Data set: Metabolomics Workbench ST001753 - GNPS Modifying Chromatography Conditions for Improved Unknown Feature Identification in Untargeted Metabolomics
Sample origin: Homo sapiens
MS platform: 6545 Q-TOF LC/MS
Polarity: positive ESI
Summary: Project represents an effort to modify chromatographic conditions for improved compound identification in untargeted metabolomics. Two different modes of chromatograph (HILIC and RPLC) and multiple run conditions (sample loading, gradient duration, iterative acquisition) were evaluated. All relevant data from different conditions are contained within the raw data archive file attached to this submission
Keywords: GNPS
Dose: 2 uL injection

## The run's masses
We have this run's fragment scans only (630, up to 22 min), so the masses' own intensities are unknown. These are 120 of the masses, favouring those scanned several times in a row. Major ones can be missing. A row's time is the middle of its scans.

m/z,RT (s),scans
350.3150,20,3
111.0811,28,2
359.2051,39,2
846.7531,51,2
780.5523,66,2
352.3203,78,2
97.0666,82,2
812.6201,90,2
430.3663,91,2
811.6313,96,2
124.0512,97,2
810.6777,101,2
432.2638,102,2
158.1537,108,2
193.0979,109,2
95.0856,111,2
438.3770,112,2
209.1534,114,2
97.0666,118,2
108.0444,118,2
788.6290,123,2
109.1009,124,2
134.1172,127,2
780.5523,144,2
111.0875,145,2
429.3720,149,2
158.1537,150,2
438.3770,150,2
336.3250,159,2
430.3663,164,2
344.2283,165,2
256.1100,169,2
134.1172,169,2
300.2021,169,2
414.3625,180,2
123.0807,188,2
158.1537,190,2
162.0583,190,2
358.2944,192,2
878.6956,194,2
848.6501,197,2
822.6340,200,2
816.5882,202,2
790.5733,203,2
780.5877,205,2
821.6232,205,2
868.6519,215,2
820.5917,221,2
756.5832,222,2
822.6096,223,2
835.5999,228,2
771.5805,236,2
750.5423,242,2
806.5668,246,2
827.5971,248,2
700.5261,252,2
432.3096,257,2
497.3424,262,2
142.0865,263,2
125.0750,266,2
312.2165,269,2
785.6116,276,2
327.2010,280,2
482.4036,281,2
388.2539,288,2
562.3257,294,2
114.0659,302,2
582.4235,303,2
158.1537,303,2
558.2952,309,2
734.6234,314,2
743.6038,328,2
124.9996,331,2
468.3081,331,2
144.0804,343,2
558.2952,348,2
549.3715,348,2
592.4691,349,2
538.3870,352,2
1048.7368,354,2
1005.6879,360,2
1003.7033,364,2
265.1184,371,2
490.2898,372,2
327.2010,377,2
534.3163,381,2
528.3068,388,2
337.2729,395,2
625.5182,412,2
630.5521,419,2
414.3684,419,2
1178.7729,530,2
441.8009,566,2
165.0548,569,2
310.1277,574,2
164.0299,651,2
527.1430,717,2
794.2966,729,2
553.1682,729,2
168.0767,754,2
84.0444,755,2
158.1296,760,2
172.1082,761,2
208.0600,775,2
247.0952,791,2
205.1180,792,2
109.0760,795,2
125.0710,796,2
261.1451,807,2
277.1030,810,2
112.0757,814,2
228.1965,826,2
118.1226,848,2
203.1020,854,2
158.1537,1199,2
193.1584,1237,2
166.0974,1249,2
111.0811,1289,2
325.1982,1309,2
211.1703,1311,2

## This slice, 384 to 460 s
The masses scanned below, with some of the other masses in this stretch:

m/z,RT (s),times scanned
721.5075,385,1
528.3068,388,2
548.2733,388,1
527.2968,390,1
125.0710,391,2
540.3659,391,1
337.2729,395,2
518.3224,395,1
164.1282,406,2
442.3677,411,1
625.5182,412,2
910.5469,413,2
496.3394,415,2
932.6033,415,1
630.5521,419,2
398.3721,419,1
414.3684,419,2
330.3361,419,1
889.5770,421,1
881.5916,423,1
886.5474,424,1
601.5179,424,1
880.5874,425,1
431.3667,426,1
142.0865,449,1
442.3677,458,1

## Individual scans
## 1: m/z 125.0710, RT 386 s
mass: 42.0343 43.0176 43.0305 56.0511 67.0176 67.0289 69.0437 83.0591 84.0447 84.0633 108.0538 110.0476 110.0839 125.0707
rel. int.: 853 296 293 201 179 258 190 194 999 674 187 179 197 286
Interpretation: Composition C6H9N2O+; not identified further. Confidence 0.99.
Peaks: 42.0343 C2H4N+ (C4H5NO lost); 43.0176 C2H3O+ (C4H6N2 lost); 67.0176 C4H3O+ (C2H6N2 lost); 67.0289 C3H3N2+ (C3H6O lost); 69.0437 C3H5N2+ (C3H4O lost); 83.0591 C4H7N2+ (C2H2O lost); 84.0447 C4H6NO+ (C2H3N lost); 110.0476 C5H6N2O+•; 125.0707 C6H9N2O+ (precursor)

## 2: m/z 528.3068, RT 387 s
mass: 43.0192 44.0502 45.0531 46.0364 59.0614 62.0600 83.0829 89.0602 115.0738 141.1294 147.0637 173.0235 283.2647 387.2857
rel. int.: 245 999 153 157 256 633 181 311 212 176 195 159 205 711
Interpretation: Mass differences fit C2H8NO4P to 387.2857. Small ions: 89.0602 C4H9O2+, 62.0600 C2H8NO+, 59.0614 C2H7N2+, 44.0502 C2H6N+. Commonly read as 89.0602 (polyethylene glycol unit), though other structures fit.

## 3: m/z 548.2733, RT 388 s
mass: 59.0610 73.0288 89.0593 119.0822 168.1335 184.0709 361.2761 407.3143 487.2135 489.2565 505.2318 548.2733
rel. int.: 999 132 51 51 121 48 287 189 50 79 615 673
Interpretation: Small ions: 89.0593 C4H9O2+, 73.0288 C3H5O2+, 59.0610 C2H7N2+.

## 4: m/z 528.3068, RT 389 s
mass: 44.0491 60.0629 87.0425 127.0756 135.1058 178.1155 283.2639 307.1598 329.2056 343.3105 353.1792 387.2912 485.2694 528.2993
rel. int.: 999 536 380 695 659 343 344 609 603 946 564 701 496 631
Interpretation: Small ions: 44.0491 C2H6N+.

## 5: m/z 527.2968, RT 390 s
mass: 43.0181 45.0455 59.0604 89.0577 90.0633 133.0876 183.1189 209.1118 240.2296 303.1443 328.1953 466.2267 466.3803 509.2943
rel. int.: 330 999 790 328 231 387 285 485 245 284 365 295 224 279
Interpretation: Small ions: 59.0604 C2H7N2+, 43.0181 C2H3O+.

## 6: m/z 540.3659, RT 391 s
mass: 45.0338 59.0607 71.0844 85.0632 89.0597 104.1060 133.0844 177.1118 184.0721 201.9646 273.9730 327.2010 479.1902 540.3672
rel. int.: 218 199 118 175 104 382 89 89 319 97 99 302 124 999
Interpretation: Best ion formula, uncertain: C26H55NO8P+. Confidence 0.60.
Peaks: 45.0338 C2H5O+; 71.0844 C5H11+; 89.0597 C4H9O2+; 104.1060 C5H14NO+; 177.1118 C8H17O4+; 184.0721 C5H15NO4P+; 540.3672 C26H55NO8P+ (precursor)

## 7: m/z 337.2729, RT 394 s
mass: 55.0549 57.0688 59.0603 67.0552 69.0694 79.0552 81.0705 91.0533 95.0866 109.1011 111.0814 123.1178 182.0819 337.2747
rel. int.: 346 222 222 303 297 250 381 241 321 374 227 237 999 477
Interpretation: Composition C21H37O3+; not identified further. Confidence 0.95.
Peaks: 55.0549 C4H7+; 57.0688 C4H9+; 67.0552 C5H7+; 69.0694 C5H9+; 79.0552 C6H7+; 81.0705 C6H9+; 91.0533 C7H7+; 95.0866 C7H11+; 109.1011 C8H13+; 111.0814 C7H11O+; 123.1178 C9H15+; 337.2747 C21H37O3+ (precursor)

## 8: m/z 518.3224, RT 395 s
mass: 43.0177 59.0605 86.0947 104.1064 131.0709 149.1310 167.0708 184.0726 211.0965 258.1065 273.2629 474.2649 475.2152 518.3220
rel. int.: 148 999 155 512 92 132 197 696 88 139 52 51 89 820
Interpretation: Lipid: LPC 18:3 (C26H48NO7P, [M+H]+). Double-bond position and branching are not determined.
Peaks: 43.0177 C2H3O+; 104.1064 C5H14NO+; 131.0709 C6H11O3+; 167.0708 C9H11O3+; 184.0726 C5H15NO4P+; 211.0965 C11H15O4+; 518.3220 C26H49NO7P+ (precursor)

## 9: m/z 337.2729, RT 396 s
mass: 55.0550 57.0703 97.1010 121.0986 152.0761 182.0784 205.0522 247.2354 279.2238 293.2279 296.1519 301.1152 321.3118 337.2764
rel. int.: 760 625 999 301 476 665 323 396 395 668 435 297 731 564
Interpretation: Composition C21H37O3+; not identified further. This scan alone may not settle the call.

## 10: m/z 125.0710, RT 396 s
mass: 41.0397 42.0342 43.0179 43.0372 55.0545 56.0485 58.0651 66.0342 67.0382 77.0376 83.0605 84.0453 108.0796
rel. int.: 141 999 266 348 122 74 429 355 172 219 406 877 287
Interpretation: Best ion formula, uncertain: C6H9N2O+. This scan alone may not settle the call. Confidence 0.85.
Peaks: 41.0397 C3H5+ (C3H4N2O lost); 42.0342 C2H4N+ (C4H5NO lost); 43.0179 C2H3O+ (C4H6N2 lost); 55.0545 C4H7+ (C2H2N2O lost); 56.0485 C3H6N+ (C3H3NO lost); 58.0651 C3H8N+ (C3HNO lost); 66.0342 C4H4N+ (C2H5NO lost); 83.0605 C4H7N2+ (C2H2O lost); 84.0453 C4H6NO+ (C2H3N lost)

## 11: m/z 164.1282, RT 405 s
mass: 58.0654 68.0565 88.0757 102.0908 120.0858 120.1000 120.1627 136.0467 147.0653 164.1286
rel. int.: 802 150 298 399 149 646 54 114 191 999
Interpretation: Best ion formula, uncertain: C7H18NO3+. This spectrum alone may not be enough to confirm it. Confidence 0.76.
Peaks: 58.0654 C3H8N+; 88.0757 C4H10NO+ (C3H8O2 lost); 102.0908 C5H12NO+ (C2H6O2 lost); 164.1286 C7H18NO3+ (precursor)
Possible structures for C7H18NO3 [M]+ (probability): 0.53 tris(2-hydroxyethyl)-methylazanium, C[N+](CCO)(CCO)CCO; 0.47 something else

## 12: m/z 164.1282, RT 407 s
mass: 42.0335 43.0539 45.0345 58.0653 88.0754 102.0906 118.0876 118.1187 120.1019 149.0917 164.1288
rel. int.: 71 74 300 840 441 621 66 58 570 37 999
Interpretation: [M]+ of C7H18NO3, probably tris(2-hydroxyethyl)-methylazanium, C[N+](CCO)(CCO)CCO. Confidence 0.73. Class: Organonitrogen compounds.
Peaks: 42.0335 C2H4N+; 43.0539 C3H7+; 45.0345 C2H5O+; 58.0653 C3H8N+; 88.0754 C4H10NO+ (C3H8O2 lost); 102.0906 C5H12NO+ (C2H6O2 lost); 120.1019 C5H14NO2+ (C2H4O lost); 164.1288 C7H18NO3+ (precursor)
Possible structures for C7H18NO3 [M]+ (probability): 0.73 tris(2-hydroxyethyl)-methylazanium, C[N+](CCO)(CCO)CCO; 0.27 something else

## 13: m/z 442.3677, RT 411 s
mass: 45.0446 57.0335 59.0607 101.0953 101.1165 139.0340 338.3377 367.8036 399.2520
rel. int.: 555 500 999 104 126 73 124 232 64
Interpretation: Small ions: 59.0607 C2H7N2+, 57.0335 C3H5O+.

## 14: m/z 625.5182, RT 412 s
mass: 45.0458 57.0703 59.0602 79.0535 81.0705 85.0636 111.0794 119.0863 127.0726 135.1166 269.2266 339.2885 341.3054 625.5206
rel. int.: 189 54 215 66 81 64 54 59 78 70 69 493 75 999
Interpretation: Small ions: 135.1166 C10H15+, 119.0863 C9H11+, 81.0705 C6H9+, 59.0602 C2H7N2+, 57.0703 C4H9+.

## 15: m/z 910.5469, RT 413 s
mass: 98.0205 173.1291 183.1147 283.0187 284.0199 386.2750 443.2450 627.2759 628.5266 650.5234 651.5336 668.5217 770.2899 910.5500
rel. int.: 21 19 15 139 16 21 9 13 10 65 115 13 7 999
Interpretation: Best ion formula, uncertain: C47H83NaO13P+. What was isolated is the M+1 isotope of that ion. Confidence 0.51.

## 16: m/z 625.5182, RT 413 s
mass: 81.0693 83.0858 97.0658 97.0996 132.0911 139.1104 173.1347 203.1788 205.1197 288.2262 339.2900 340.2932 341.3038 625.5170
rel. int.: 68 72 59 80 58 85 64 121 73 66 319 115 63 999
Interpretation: Small ions: 97.0658 C6H9O+, 83.0858 C6H11+, 81.0693 C6H9+.

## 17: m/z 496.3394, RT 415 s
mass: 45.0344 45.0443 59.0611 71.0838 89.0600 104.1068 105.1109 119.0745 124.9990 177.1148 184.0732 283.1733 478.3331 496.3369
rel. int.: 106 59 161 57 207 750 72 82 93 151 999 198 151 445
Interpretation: Level 3: LPC 16:0 | C24H50NO7P | [M+H]+.
Peaks: 45.0344 C2H5O+; 104.1068 C5H14NO+; 124.9990 C2H6O4P+; 184.0732 C5H15NO4P+; 496.3369 C24H51NO7P+ (precursor)

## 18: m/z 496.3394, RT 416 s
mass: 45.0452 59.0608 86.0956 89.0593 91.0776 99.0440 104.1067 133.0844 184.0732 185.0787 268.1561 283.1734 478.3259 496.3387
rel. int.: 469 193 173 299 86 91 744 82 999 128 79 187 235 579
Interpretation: LPC 16:0, C24H50NO7P, [M+H]+; lysophosphatidylcholine by its class-specific fragments.
Peaks: 86.0956 C5H12N+; 99.0440 C5H7O2+; 104.1067 C5H14NO+; 184.0732 C5H15NO4P+; 478.3259 C24H49NO6P+ (H2O lost); 496.3387 C24H51NO7P+ (precursor)

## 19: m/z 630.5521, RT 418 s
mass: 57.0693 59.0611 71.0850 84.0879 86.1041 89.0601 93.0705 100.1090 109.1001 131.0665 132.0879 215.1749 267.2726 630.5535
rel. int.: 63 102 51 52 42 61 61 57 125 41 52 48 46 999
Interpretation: Small ions: 93.0705 C7H9+, 89.0601 C4H9O2+, 71.0850 C5H11+, 59.0611 C2H7N2+, 57.0693 C4H9+. Commonly read as 89.0601 (polyethylene glycol unit), though other structures fit.

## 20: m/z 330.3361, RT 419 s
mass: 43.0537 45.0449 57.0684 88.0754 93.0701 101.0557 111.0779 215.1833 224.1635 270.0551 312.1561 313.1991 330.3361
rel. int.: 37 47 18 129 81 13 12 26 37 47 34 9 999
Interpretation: Small ions: 93.0701 C7H9+, 88.0754 C4H10NO+, 43.0537 C3H7+.

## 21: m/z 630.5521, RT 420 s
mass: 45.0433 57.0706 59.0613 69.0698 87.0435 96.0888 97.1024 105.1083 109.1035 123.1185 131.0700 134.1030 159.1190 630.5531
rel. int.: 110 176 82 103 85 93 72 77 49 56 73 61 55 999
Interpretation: Small ions: 87.0435 C4H7O2+, 69.0698 C5H9+, 59.0613 C2H7N2+, 57.0706 C4H9+.

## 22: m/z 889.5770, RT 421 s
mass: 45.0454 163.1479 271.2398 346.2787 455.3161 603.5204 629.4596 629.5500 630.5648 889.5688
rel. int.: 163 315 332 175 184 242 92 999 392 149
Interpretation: Ion C47H86O13P+, likely [M+H]+ of C47H85O13P; structure open. Confidence 0.77.
Peaks: 163.1479 C12H19+; 271.2398 C20H31+; 603.5204 C35H71O7+; 629.4596 C35H65O9+; 629.5500 C41H73O4+; 889.5688 C47H86O13P+ (precursor)

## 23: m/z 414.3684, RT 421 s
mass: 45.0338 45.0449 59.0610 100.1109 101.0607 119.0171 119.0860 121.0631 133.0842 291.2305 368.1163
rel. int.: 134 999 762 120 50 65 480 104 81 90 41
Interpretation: Candidate ion formulas, none certain: C23H48N3O3+, score 0.56. The first would be C23H47N3O3 as [M+H]+. Assuming C23H48N3O3+: assigned ions: 119.0860 C9H11+, 101.0607 C5H9O2+, 100.1109 C6H14N+, 59.0610 C2H7N2+, 45.0338 C2H5O+.

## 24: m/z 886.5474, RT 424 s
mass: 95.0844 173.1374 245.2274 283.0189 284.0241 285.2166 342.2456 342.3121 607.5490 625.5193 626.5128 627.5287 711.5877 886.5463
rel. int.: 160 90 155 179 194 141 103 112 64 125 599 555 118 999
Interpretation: Probably PI 38:5, C47H81O13P, as [M+H]+. What was isolated is the M+1 isotope of that ion. Confidence 0.71.

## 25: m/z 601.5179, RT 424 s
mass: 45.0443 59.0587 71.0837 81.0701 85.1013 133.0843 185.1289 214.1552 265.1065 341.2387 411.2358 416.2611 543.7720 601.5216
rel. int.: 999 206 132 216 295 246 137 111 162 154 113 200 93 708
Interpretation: Small ions: 85.1013 C6H13+, 81.0701 C6H9+.

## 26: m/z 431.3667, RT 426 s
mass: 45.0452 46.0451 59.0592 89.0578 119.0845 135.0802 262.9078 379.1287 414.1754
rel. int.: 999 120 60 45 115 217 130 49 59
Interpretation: Small ions: 59.0592 C2H7N2+. Candidate ion formulas, none certain: C27H47N2O2+, score 0.12.

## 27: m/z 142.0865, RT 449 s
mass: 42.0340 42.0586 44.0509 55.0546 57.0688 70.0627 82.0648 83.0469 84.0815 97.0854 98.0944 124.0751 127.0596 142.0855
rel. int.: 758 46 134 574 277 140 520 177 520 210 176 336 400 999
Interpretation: Composition C7H12NO2+; not identified further. Confidence 0.99.
Peaks: 42.0340 C2H4N+; 55.0546 C4H7+ (C3H5NO2 lost); 57.0688 C4H9+ (C3H3NO2 lost); 82.0648 C5H8N+ (C2H4O2 lost); 84.0815 C5H10N+ (C2H2O2 lost); 124.0751 C7H10NO+ (H2O lost); 142.0855 C7H12NO2+ (precursor)

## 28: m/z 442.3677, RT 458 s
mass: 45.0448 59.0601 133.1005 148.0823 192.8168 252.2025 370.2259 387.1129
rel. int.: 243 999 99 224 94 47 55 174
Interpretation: Small ions: 133.1005 C10H13+, 59.0601 C2H7N2+.

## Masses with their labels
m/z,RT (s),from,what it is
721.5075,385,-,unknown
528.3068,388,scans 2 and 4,unknown
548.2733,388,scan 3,unknown
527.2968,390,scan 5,unknown
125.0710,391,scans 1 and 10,C6H9N2O+
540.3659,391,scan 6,tentatively C26H55NO8P+
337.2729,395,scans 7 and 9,C21H37O3+
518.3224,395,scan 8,"LPC 18:3, C26H48NO7P [M+H]+"
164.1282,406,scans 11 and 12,"likely tris(2-hydroxyethyl)-methylazanium, C7H18NO3 [M]+, usually a lab contaminant"
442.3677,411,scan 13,unknown
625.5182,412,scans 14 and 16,unknown
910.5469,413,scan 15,perhaps an isotope peak of C47H83NaO13P+
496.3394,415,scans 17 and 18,"LPC 16:0, C24H50NO7P [M+H]+"
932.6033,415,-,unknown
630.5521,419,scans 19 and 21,unknown
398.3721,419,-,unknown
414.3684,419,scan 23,unknown
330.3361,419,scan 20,unknown
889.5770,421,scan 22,probably C47H85O13P [M+H]+
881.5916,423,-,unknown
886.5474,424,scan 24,perhaps an isotope peak of C47H82O13P+
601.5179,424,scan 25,unknown
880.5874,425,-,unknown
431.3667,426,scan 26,unknown
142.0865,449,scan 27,C7H12NO2+
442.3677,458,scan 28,unknown